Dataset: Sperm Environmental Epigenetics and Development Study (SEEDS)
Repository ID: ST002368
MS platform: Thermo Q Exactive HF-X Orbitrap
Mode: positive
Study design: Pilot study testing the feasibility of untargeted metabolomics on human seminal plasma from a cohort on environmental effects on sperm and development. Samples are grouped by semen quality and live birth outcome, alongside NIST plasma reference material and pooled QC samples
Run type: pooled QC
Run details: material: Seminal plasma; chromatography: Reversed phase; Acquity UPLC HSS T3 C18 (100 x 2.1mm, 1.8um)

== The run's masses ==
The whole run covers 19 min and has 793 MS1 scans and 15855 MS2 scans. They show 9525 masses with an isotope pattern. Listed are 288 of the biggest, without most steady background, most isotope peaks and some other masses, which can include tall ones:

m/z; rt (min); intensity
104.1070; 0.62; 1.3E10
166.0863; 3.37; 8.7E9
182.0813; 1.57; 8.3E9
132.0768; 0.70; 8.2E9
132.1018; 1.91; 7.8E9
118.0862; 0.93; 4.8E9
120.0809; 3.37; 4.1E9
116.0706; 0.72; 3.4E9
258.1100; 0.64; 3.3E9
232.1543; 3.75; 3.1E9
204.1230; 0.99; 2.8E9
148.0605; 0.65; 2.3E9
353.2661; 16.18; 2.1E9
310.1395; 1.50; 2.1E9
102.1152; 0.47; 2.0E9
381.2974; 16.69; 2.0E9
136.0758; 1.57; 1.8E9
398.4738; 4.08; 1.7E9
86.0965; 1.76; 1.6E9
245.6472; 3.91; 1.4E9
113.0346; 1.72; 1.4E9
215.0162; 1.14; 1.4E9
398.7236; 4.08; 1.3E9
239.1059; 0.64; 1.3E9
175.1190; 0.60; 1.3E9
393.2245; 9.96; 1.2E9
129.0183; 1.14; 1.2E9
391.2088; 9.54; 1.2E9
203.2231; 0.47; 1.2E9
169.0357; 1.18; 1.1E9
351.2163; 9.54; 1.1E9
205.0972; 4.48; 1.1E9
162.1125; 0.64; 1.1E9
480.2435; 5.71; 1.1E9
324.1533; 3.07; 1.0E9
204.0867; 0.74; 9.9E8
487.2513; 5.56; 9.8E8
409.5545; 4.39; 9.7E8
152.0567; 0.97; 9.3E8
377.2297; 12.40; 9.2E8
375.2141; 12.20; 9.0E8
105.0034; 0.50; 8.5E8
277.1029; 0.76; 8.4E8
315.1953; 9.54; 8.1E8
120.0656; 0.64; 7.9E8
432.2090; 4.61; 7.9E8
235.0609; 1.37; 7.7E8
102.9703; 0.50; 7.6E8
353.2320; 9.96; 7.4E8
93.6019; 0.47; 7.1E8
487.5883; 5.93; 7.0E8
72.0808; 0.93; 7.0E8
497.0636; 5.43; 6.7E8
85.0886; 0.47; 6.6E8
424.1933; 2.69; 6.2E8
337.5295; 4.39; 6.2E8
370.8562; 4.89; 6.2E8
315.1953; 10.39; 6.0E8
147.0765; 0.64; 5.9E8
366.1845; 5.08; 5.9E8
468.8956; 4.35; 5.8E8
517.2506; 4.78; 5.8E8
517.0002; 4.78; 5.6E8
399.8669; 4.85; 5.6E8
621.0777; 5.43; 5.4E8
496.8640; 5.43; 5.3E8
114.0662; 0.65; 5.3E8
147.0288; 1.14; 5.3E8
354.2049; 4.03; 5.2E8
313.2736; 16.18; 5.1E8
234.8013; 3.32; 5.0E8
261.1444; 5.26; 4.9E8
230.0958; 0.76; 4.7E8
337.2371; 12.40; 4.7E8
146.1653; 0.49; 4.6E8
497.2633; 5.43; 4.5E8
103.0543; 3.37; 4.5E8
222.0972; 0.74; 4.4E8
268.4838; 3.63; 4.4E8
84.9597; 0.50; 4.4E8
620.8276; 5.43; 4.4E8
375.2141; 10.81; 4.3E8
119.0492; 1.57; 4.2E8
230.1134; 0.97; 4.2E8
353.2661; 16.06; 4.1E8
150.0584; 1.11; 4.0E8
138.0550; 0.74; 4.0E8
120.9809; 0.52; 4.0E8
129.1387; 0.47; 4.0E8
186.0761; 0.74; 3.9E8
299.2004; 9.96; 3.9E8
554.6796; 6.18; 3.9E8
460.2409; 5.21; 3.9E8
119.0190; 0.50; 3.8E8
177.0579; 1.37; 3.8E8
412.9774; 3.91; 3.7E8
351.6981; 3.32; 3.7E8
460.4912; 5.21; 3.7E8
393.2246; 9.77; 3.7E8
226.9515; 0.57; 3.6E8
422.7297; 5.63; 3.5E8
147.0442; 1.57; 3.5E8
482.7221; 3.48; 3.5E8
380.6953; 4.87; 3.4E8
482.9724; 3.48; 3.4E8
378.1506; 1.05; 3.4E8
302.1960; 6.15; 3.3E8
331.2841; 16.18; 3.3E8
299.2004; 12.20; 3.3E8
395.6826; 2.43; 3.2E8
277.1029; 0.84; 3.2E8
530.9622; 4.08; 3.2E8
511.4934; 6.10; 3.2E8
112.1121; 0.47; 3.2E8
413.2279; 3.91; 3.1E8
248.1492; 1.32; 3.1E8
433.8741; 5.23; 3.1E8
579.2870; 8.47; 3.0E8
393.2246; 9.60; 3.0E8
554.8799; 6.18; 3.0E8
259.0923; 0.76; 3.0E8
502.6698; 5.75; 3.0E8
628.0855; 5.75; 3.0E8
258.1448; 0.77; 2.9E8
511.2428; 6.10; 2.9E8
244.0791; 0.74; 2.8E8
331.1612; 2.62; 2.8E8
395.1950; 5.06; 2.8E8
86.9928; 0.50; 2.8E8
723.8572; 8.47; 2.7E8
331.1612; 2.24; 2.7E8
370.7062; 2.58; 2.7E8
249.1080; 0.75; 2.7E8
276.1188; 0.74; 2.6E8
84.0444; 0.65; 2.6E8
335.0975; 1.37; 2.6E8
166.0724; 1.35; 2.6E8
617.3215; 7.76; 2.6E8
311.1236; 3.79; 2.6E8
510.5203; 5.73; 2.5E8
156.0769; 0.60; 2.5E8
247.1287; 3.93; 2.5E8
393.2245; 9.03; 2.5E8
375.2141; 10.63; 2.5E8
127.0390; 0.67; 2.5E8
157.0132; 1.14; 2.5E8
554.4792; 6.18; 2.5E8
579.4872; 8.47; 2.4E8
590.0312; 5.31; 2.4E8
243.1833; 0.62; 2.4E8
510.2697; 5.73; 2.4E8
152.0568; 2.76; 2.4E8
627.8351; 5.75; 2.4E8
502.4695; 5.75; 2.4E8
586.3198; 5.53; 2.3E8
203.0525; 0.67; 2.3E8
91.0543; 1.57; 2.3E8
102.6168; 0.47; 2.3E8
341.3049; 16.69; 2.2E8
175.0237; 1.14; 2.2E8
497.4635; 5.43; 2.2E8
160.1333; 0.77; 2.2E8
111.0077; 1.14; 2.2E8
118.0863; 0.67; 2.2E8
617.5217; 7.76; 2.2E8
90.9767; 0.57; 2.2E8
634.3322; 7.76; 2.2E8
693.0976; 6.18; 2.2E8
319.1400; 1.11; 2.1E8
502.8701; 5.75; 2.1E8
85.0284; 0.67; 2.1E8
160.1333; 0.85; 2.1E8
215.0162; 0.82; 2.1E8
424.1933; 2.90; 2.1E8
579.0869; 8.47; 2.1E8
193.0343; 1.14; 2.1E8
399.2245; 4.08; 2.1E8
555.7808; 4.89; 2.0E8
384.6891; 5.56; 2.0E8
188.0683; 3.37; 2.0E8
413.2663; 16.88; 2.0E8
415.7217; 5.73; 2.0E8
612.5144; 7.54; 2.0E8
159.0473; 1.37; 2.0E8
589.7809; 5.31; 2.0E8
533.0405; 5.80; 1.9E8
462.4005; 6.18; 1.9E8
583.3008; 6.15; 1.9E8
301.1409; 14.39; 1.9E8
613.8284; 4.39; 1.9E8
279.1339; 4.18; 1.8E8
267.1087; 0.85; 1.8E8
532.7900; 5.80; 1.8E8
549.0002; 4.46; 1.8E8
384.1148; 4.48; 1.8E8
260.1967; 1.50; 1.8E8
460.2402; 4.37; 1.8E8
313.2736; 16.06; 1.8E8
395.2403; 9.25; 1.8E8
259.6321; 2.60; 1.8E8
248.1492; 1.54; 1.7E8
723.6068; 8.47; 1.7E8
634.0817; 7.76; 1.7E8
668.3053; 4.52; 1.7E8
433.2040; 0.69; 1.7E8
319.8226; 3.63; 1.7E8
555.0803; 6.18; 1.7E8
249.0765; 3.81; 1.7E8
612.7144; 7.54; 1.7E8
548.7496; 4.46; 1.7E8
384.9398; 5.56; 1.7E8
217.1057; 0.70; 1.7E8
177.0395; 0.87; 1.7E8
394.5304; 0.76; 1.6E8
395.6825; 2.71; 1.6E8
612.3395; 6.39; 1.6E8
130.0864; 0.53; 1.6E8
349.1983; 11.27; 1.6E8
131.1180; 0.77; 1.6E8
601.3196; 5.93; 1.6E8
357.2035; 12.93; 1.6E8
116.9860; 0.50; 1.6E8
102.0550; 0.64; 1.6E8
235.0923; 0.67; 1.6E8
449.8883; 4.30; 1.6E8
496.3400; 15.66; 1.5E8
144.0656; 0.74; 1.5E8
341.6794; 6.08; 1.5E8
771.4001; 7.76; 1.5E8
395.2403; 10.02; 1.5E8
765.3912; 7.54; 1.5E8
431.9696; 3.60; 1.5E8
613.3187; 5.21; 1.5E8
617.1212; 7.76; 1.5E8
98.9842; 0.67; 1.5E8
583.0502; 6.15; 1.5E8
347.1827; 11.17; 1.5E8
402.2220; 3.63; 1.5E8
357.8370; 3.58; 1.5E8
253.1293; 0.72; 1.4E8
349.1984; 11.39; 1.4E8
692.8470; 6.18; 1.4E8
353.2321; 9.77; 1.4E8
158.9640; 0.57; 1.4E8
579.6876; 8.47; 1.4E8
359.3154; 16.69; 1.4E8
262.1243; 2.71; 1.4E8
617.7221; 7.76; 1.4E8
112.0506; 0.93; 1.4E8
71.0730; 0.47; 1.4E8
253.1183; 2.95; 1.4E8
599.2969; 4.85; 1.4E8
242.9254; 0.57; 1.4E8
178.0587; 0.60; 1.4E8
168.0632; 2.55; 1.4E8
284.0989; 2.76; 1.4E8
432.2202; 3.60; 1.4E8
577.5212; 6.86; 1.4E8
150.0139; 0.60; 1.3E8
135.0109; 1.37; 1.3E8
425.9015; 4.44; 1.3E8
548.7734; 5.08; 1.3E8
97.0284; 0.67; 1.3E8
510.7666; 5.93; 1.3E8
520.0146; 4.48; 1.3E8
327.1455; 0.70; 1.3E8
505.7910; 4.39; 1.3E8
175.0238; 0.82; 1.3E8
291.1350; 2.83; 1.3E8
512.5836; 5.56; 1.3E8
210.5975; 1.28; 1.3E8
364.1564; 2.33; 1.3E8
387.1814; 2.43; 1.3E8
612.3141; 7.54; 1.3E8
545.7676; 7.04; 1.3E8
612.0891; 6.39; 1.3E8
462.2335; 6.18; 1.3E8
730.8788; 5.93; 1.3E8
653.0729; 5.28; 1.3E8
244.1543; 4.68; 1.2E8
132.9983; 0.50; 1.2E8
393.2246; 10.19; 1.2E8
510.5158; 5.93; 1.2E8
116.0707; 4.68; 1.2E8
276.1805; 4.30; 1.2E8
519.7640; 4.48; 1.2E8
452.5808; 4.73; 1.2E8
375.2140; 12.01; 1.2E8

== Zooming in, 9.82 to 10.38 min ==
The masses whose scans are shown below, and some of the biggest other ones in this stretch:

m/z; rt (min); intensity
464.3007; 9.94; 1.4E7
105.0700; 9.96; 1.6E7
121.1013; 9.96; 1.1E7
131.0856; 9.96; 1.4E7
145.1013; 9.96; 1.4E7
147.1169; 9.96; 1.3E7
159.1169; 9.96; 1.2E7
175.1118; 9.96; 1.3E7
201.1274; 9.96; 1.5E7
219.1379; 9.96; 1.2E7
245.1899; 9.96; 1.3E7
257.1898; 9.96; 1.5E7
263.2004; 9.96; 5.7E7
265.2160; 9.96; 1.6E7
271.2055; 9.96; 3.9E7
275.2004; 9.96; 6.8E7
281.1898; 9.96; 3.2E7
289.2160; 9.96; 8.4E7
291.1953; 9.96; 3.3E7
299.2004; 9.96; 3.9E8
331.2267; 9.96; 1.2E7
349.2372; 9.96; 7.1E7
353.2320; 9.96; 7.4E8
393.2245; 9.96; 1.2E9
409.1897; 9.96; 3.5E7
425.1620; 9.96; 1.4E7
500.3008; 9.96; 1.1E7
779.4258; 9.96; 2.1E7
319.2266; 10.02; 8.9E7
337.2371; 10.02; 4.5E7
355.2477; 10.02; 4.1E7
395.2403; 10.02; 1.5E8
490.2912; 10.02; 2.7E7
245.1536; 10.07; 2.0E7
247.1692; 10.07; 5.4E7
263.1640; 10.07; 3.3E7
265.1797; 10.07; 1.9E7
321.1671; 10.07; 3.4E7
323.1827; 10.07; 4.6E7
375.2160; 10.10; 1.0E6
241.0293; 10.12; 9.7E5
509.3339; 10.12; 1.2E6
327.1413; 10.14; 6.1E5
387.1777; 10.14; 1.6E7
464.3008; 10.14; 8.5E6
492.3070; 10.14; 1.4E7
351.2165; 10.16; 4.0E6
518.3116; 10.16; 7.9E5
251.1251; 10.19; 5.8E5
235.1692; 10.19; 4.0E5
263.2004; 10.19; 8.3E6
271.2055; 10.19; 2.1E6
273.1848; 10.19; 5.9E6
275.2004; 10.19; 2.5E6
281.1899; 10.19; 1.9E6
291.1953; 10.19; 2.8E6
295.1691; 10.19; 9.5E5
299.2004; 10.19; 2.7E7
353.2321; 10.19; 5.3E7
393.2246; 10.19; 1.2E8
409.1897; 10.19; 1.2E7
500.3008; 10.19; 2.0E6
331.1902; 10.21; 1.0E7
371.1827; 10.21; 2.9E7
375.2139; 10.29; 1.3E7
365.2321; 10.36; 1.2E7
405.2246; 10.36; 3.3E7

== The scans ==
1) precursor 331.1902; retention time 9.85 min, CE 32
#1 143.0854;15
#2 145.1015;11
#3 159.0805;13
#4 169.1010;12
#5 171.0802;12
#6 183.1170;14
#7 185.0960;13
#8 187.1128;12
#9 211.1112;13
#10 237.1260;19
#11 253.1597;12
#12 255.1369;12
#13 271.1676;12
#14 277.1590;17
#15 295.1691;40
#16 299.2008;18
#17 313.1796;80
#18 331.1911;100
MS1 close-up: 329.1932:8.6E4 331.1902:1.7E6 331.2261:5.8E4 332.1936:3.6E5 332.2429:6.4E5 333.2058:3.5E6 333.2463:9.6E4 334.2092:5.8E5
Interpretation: Ion formula C20H27O4+; adduct and structure open.
Peak assignments: 143.0854 C11H11+; 145.1015 C11H13+; 159.0805 C11H11O+; 169.1010 C13H13+; 171.0802 C12H11O+; 183.1170 C14H15+; 185.0960 C13H13O+; 187.1128 C13H15O+; 211.1112 C15H15O+; 253.1597 C18H21O+ (C2H6O3 lost); 277.1590 C20H21O+ (3 H2O lost); 295.1691 C20H23O2+ (2 H2O lost); 313.1796 C20H25O3+ (H2O lost); 331.1911 C20H27O4+ precursor

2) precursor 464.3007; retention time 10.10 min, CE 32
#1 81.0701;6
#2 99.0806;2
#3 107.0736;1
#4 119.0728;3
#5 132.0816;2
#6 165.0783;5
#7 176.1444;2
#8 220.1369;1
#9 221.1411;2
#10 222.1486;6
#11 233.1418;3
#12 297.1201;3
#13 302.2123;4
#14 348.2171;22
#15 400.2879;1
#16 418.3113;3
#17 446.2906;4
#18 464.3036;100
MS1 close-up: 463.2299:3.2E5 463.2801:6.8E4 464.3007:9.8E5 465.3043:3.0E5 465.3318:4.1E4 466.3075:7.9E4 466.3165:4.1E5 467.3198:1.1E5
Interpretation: Ion formula C26H42NO6+; adduct and structure open.
Peak assignments: 81.0701 C6H9+; 99.0806 C6H11O+; 119.0728 C8H9N+•; 132.0816 C9H10N+; 165.0783 C9H11NO2+•; 176.1444 C12H18N+; 222.1486 C13H20NO2+; 233.1418 C14H19NO2+•; 297.1201 C14H19NO6+•; 302.2123 C19H28NO2+; 348.2171 C20H30NO4+; 446.2906 C26H40NO5+ (H2O lost); 464.3036 C26H42NO6+ precursor

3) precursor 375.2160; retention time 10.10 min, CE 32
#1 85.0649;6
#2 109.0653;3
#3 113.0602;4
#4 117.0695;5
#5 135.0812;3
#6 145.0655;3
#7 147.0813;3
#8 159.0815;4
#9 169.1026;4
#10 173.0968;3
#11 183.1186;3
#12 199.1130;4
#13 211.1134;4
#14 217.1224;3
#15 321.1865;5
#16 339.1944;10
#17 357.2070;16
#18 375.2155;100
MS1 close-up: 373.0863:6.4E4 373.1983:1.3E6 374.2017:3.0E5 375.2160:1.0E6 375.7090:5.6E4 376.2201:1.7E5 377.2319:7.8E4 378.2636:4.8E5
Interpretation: Ion formula C22H31O5+; adduct and structure open.
Peak assignments: 85.0649 C5H9O+; 109.0653 C7H9O+; 113.0602 C6H9O2+; 117.0695 C9H9+; 135.0812 C9H11O+; 145.0655 C10H9O+; 147.0813 C10H11O+; 159.0815 C11H11O+; 173.0968 C12H13O+; 217.1224 C14H17O2+; 357.2070 C22H29O4+ (H2O lost); 375.2155 C22H31O5+ precursor

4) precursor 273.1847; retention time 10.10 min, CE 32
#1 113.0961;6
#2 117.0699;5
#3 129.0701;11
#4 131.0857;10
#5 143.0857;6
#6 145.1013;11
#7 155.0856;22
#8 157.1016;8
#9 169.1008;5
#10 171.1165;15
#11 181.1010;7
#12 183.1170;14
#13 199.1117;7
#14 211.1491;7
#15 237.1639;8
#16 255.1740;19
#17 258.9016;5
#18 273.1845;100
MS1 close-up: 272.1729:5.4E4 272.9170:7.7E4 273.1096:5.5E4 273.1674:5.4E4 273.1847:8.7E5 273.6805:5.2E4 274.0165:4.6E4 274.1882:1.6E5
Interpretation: Ion formula C18H25O2+; adduct and structure open.
Peak assignments: 113.0961 C7H13O+; 117.0699 C9H9+; 129.0701 C10H9+; 131.0857 C10H11+; 143.0857 C11H11+; 145.1013 C11H13+; 155.0856 C12H11+; 157.1016 C12H13+; 169.1008 C13H13+; 171.1165 C13H15+; 183.1170 C14H15+ (C4H10O2 lost); 199.1117 C14H15O+ (C4H10O lost); 211.1491 C16H19+ (C2H6O2 lost); 237.1639 C18H21+ (2 H2O lost); 255.1740 C18H23O+ (H2O lost); 273.1845 C18H25O2+ precursor

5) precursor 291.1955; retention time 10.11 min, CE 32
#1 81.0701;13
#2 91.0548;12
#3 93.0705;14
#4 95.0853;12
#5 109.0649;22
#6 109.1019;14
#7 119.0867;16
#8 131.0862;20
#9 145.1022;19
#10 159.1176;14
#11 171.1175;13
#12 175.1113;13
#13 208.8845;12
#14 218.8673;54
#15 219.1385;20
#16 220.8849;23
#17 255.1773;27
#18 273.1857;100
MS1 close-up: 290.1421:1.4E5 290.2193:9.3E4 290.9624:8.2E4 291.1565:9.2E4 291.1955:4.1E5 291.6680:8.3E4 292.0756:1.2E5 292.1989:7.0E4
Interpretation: Ion formula C18H27O3+; adduct and structure open.
Peak assignments: 81.0701 C6H9+; 91.0548 C7H7+; 93.0705 C7H9+; 95.0853 C7H11+; 109.0649 C7H9O+; 109.1019 C8H13+; 131.0862 C10H11+; 145.1022 C11H13+; 159.1176 C12H15+; 171.1175 C13H15+; 175.1113 C12H15O+; 219.1385 C14H19O2+ (C4H8O lost); 273.1857 C18H25O2+ (H2O lost)

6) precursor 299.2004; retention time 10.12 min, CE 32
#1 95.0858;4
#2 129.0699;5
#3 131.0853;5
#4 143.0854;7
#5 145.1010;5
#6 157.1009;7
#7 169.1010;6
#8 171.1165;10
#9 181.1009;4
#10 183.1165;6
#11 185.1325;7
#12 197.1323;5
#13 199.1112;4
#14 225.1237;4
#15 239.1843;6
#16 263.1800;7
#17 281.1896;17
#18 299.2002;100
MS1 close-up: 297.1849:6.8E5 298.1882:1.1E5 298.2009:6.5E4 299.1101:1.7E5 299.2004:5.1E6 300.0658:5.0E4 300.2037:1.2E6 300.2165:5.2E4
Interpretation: Ion formula C20H27O2+; adduct and structure open.
Peak assignments: 95.0858 C7H11+; 129.0699 C10H9+; 131.0853 C10H11+; 143.0854 C11H11+; 145.1010 C11H13+; 157.1009 C12H13+; 169.1010 C13H13+; 171.1165 C13H15+; 181.1009 C14H13+; 183.1165 C14H15+; 185.1325 C14H17+; 197.1323 C15H17+; 199.1112 C14H15O+; 263.1800 C20H23+ (2 H2O lost); 281.1896 C20H25O+ (H2O lost); 299.2002 C20H27O2+ precursor

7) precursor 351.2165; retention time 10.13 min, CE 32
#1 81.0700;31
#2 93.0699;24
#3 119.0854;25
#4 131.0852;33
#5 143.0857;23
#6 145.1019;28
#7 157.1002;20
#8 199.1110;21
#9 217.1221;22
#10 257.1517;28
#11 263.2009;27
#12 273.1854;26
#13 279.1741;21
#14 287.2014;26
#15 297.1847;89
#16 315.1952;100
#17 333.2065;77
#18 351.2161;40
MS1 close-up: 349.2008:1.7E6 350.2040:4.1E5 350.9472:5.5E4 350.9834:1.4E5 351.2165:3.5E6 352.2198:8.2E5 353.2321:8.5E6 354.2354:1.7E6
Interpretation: Ion formula C20H31O5+; adduct and structure open.
Peak assignments: 81.0700 C6H9+; 93.0699 C7H9+; 119.0854 C9H11+; 131.0852 C10H11+; 143.0857 C11H11+; 145.1019 C11H13+; 217.1221 C14H17O2+; 263.2009 C17H27O2+ (C3H4O3 lost); 273.1854 C18H25O2+ (C2H6O3 lost); 279.1741 C20H23O+; 287.2014 C19H27O2+ (CH2O2 + H2O lost); 297.1847 C20H25O2+ (3 H2O lost); 315.1952 C20H27O3+ (2 H2O lost); 333.2065 C20H29O4+ (H2O lost); 351.2161 C20H31O5+ precursor

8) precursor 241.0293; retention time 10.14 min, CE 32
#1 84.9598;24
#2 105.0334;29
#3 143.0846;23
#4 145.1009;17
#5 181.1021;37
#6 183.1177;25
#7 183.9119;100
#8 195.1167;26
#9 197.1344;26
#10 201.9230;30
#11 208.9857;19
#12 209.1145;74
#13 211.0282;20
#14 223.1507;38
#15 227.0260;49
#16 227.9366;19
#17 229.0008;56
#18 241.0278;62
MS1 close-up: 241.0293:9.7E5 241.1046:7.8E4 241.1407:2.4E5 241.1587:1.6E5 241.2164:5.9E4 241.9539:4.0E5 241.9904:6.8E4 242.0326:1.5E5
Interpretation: Ion formula C12H10NaO2S+; adduct and structure open. Another ion of the same compound would help confirm this. Much of the strong signal is not assigned to this ion.

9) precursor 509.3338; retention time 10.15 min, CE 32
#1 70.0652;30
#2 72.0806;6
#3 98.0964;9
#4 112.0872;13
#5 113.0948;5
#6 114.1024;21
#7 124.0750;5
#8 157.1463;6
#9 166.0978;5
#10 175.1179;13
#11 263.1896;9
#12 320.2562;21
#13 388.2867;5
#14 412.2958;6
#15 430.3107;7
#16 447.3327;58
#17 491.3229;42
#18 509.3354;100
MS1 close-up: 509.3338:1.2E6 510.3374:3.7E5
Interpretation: Ion formula C26H45N4O6+; adduct and structure open. Another ion of the same compound would help confirm this.
Peak assignments: 70.0652 C4H8N+; 72.0806 C4H10N+; 98.0964 C6H12N+; 112.0872 C5H10N3+; 114.1024 C5H12N3+; 124.0750 C7H10NO+; 166.0978 C8H12N3O+; 412.2958 C25H38N3O2+; 447.3327 C25H43N4O3+ (CH2O3 lost); 491.3229 C26H43N4O5+ (H2O lost); 509.3354 C26H45N4O6+ precursor

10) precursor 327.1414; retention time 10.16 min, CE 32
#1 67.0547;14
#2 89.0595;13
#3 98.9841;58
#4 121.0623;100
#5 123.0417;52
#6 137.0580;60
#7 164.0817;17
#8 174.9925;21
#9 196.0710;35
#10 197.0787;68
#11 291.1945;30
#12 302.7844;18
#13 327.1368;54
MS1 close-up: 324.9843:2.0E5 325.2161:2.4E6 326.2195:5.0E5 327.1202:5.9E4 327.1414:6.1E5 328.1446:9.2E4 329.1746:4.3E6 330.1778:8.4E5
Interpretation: Candidate ion formulas, none certain: C14H24NaO7+ 0.80. If right, neutral C14H24O7, [M+Na]+. If C14H24NaO7+: peaks explained: 197.0787 C8H14NaO4+, 137.0580 C6H10NaO2+, 123.0417 C5H8NaO2+, 121.0623 C6H10NaO+, 89.0595 C4H9O2+, 67.0547 C5H7+.

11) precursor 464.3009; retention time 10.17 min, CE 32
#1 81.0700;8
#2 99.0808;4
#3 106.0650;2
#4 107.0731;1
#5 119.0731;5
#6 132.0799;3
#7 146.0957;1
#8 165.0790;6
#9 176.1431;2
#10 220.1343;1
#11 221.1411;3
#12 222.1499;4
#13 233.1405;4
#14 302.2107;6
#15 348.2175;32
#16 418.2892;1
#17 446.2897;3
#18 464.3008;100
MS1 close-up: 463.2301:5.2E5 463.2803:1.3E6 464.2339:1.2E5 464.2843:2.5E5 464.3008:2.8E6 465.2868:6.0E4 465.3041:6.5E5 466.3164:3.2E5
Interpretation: Ion formula C26H42NO6+; adduct and structure open.
Peak assignments: 81.0700 C6H9+; 99.0808 C6H11O+; 106.0650 C7H8N+; 119.0731 C8H9N+•; 132.0799 C9H10N+; 165.0790 C9H11NO2+•; 176.1431 C12H18N+; 222.1499 C13H20NO2+; 233.1405 C14H19NO2+•; 302.2107 C19H28NO2+; 348.2175 C20H30NO4+; 446.2897 C26H40NO5+ (H2O lost); 464.3008 C26H42NO6+ precursor

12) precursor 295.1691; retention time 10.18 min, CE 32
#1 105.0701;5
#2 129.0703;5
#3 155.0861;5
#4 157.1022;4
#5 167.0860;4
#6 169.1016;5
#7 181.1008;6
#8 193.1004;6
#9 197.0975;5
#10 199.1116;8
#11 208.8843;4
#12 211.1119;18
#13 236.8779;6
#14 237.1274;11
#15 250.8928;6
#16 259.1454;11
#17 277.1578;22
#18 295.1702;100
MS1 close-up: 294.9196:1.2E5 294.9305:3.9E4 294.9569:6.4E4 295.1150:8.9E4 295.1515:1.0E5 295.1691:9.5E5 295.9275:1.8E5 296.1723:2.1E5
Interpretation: This mass peaks at the same time as that of scan 1, whose fragments include this mass, so it may be a piece broken off in the ion source. Going by this scan only: Ion formula C20H23O2+; adduct and structure open.
Peak assignments: 105.0701 C8H9+; 129.0703 C10H9+; 155.0861 C12H11+; 157.1022 C12H13+; 167.0860 C13H11+; 169.1016 C13H13+; 181.1008 C14H13+; 193.1004 C15H13+; 199.1116 C14H15O+ (C6H8O lost); 211.1119 C15H15O+ (C5H8O lost); 237.1274 C17H17O+ (C3H6O lost); 295.1702 C20H23O2+ precursor

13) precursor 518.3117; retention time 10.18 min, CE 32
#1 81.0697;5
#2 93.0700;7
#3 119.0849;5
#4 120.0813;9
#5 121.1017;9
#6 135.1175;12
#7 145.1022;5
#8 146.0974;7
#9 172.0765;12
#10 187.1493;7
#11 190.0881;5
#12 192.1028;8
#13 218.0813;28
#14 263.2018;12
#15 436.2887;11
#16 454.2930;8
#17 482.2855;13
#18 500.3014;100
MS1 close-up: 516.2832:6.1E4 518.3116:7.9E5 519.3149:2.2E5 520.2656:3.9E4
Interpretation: Ion C29H44NO7+, likely [M+H]+ of C29H43NO7; structure open.
Peak assignments: 81.0697 C6H9+; 93.0700 C7H9+; 119.0849 C9H11+; 120.0813 C8H10N+; 121.1017 C9H13+; 135.1175 C10H15+; 145.1022 C11H13+; 146.0974 C10H12N+; 172.0765 C11H10NO+; 187.1493 C14H19+; 192.1028 C11H14NO2+; 218.0813 C12H12NO3+; 500.3014 C29H42NO6+ (H2O lost)

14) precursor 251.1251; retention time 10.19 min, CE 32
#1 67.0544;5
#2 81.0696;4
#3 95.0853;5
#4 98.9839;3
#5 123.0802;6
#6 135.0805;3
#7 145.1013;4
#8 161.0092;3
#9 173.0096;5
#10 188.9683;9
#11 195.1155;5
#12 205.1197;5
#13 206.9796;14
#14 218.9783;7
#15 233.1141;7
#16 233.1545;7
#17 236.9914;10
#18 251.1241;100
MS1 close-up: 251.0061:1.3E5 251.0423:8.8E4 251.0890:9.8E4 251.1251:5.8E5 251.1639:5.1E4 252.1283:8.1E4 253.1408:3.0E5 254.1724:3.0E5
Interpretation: Precursor loses H2O to 233.1141, CH2O2 to 205.1197. By mass alone: 123.0802 C8H11O+, 95.0853 C7H11+, 81.0696 C6H9+, 67.0544 C5H7+.

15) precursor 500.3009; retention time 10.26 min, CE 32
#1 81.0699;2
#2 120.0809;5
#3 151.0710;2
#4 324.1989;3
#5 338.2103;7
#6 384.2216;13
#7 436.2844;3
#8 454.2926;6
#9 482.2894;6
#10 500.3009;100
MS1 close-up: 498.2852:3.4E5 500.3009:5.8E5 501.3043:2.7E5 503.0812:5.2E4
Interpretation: Ion C29H42NO6+, likely [M+H]+ of C29H41NO6; structure open.

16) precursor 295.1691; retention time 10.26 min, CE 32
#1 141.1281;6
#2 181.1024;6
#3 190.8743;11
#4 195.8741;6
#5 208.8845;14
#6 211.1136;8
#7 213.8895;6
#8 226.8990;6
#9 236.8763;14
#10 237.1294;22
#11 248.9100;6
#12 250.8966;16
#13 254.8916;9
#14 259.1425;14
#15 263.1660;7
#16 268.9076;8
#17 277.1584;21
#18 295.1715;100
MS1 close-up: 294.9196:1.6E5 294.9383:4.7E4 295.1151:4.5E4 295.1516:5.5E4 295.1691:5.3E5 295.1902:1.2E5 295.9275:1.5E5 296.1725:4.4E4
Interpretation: This mass peaks at the same time as that of scan 1, which has this ion among its fragments, so it may be a piece formed before the scan. From this scan alone: Precursor loses H2O to 277.1584.

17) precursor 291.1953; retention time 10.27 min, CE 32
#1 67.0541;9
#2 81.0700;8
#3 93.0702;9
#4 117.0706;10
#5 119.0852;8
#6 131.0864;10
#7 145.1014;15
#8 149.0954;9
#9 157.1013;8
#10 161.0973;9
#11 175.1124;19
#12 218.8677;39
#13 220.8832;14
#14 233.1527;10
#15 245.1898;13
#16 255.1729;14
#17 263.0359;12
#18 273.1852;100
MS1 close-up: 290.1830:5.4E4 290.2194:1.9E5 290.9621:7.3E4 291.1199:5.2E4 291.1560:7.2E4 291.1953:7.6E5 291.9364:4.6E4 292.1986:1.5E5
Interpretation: Ion formula C18H27O3+; adduct and structure open.
Peak assignments: 67.0541 C5H7+; 81.0700 C6H9+; 93.0702 C7H9+; 117.0706 C9H9+; 119.0852 C9H11+; 131.0864 C10H11+; 145.1014 C11H13+; 149.0954 C10H13O+; 157.1013 C12H13+; 175.1124 C12H15O+; 245.1898 C17H25O+ (CH2O2 lost); 273.1852 C18H25O2+ (H2O lost)
Possible structures for C18H26O3 [M+H]+ (probability): CCC=CC=C1C(=O)C=CC1CCCCCCCC(=O)O: 7%; Ecklonialactone A, CCC1OC(=O)CCCCC=CCC=CC2C1CC1OC12: 6%; other: 87%

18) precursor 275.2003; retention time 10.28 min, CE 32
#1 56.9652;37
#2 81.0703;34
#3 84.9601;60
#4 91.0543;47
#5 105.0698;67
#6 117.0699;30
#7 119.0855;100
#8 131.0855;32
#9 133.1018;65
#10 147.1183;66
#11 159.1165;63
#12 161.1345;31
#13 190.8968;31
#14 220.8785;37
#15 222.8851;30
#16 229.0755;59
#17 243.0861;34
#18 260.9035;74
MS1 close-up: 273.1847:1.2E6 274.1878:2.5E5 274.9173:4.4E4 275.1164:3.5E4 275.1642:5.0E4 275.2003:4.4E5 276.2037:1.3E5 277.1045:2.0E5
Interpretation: By mass alone: 159.1165 C12H15+, 133.1018 C10H13+, 131.0855 C10H11+, 119.0855 C9H11+, 117.0699 C9H9+, 105.0698 C8H9+, 91.0543 C7H7+, 81.0703 C6H9+. Often a marker: 91.0543 (benzyl or tropylium); isomers are possible.

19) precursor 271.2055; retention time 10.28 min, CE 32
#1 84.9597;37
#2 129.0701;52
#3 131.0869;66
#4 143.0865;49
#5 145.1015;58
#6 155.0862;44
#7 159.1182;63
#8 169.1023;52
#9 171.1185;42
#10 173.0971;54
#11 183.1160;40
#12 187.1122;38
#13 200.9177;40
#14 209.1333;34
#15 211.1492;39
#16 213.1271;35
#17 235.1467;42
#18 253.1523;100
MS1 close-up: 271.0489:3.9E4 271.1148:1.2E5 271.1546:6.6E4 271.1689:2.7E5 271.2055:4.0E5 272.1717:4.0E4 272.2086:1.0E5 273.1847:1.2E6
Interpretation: By mass alone: 155.0862 C12H11+, 145.1015 C11H13+, 129.0701 C10H9+. The spectrum may be mixed.

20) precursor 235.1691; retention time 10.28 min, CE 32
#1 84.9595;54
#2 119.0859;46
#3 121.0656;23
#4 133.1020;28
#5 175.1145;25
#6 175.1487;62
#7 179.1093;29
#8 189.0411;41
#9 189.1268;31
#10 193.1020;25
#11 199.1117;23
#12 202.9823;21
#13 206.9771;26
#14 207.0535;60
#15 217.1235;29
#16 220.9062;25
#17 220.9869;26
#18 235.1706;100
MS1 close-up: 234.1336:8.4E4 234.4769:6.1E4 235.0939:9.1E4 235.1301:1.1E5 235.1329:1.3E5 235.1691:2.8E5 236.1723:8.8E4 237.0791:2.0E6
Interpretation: Ion formula C15H23O2+; adduct and structure open. The spectrum may be mixed.

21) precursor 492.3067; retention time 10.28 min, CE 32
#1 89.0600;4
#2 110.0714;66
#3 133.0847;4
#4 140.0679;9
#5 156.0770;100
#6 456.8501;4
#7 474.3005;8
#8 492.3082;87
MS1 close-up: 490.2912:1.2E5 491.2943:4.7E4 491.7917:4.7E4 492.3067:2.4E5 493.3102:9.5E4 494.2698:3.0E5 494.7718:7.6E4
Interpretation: Ion C26H42N3O6+, likely [M+H]+ of C26H41N3O6; structure open.
Peak assignments: 110.0714 C5H8N3+; 156.0770 C6H10N3O2+; 492.3082 C26H42N3O6+ precursor
Possible structures for C26H41N3O6 [M+H]+ (probability): CCCCCC(O)C=CC1C(O)CC(=O)C1CCCCCCC(=O)NC(Cc1cnc[nH]1)C(=O)O (in silico): 17%; other: 83%

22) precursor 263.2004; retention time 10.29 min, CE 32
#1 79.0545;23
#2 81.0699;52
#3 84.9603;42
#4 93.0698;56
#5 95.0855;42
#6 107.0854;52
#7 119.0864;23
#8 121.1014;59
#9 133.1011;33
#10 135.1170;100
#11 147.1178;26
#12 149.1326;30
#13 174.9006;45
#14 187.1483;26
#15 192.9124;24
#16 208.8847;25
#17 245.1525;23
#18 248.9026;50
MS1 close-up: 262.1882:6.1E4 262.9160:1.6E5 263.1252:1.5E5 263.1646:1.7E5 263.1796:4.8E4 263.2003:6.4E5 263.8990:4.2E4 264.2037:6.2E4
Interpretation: By mass alone: 149.1326 C11H17+, 135.1170 C10H15+, 133.1011 C10H13+, 121.1014 C9H13+, 107.0854 C8H11+, 95.0855 C7H11+, 93.0698 C7H9+, 81.0699 C6H9+, 79.0545 C6H7+.

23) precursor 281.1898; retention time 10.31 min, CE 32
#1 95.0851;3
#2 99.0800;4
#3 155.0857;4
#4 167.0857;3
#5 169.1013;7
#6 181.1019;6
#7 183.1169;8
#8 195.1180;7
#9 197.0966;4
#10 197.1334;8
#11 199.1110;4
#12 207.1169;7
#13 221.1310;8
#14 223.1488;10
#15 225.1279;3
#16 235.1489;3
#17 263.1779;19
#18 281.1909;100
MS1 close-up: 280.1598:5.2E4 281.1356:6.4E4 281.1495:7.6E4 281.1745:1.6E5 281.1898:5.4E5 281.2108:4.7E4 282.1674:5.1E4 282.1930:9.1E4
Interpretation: Ion formula C20H25O+; adduct and structure open.
Peak assignments: 95.0851 C7H11+; 99.0800 C6H11O+; 155.0857 C12H11+; 167.0857 C13H11+; 169.1013 C13H13+; 181.1019 C14H13+; 183.1169 C14H15+ (C6H10O lost); 195.1180 C15H15+ (C5H10O lost); 197.0966 C14H13O+ (C6H12 lost); 197.1334 C15H17+ (C5H8O lost); 199.1110 C14H15O+ (C6H10 lost); 207.1169 C16H15+ (C4H10O lost); 223.1488 C17H19+ (C3H6O lost); 225.1279 C16H17O+ (C4H8 lost); 235.1489 C18H19+ (C2H6O lost); 281.1909 C20H25O+ precursor

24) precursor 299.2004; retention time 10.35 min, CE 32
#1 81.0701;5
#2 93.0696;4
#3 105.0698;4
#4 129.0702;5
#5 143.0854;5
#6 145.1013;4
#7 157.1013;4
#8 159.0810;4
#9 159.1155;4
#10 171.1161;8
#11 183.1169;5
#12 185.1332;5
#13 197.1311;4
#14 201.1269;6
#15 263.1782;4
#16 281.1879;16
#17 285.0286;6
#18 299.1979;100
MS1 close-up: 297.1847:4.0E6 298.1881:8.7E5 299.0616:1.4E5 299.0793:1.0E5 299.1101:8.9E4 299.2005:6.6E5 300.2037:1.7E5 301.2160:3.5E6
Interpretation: By mass alone: 157.1013 C12H13+, 145.1013 C11H13+, 143.0854 C11H11+, 129.0702 C10H9+, 105.0698 C8H9+, 93.0696 C7H9+, 81.0701 C6H9+.

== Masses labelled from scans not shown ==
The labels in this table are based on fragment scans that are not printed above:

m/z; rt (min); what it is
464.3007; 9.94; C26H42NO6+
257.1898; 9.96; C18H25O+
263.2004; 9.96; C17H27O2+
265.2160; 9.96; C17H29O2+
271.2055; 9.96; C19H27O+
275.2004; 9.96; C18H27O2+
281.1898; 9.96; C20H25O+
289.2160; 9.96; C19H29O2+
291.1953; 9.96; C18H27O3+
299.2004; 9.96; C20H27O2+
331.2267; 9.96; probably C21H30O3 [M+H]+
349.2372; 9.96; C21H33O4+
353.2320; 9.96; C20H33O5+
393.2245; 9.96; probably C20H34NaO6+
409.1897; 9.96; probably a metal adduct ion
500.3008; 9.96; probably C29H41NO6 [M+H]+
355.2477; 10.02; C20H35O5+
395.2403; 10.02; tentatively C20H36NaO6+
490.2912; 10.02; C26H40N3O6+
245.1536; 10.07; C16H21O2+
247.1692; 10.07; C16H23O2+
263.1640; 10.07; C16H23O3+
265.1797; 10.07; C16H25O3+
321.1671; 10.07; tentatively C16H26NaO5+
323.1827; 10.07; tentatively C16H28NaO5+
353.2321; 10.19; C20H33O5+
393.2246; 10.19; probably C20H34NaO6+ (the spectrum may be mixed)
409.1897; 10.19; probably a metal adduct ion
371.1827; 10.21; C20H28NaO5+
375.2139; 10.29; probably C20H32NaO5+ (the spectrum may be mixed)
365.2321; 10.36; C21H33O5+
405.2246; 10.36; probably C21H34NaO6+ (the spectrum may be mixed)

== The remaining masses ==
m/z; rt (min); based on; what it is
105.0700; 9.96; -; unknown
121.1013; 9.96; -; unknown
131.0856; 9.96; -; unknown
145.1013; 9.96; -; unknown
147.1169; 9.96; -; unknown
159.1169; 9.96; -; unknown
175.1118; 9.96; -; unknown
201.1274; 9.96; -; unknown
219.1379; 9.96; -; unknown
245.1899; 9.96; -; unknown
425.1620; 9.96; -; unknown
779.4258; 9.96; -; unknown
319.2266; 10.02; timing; probably [M+H-2H2O]+ of the molecule that gives 355.2477 (C20H34O5)
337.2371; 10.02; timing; probably [M+H-H2O]+ of the molecule that gives 355.2477 (C20H34O5)
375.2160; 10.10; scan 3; C22H31O5+
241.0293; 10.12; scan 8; probably C12H10NaO2S+ (the spectrum may be mixed)
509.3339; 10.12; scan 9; probably C26H45N4O6+
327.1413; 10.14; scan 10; unknown
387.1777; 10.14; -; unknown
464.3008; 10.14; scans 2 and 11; C26H42NO6+
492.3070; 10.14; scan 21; probably C26H41N3O6 [M+H]+
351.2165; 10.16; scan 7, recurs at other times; C20H31O5+ (perhaps background, or a peak's tail)
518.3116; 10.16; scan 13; probably C29H43NO7 [M+H]+
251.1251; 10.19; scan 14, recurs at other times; unknown (perhaps background, or a peak's tail)
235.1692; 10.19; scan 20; probably C15H23O2+ (the spectrum may be mixed)
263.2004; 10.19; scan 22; unknown
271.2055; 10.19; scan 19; unknown
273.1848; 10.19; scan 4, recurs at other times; C18H25O2+ (perhaps background, or a peak's tail)
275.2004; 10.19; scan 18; unknown
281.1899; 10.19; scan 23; C20H25O+
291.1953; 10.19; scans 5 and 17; C18H27O3+
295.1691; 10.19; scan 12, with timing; C20H23O2+, probably an in-source fragment of the molecule that gives 331.1902 (C20H27O4+)
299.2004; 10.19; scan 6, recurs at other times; C20H27O2+ (perhaps background, or a peak's tail)
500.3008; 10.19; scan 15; probably C29H41NO6 [M+H]+
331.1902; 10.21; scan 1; C20H27O4+

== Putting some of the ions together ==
- At 10.02 min, 3 masses probably come from one molecule, C20H34O5: 355.2477 [M+H]+, 337.2371 [M+H-H2O]+ and 319.2266 [M+H-2H2O]+.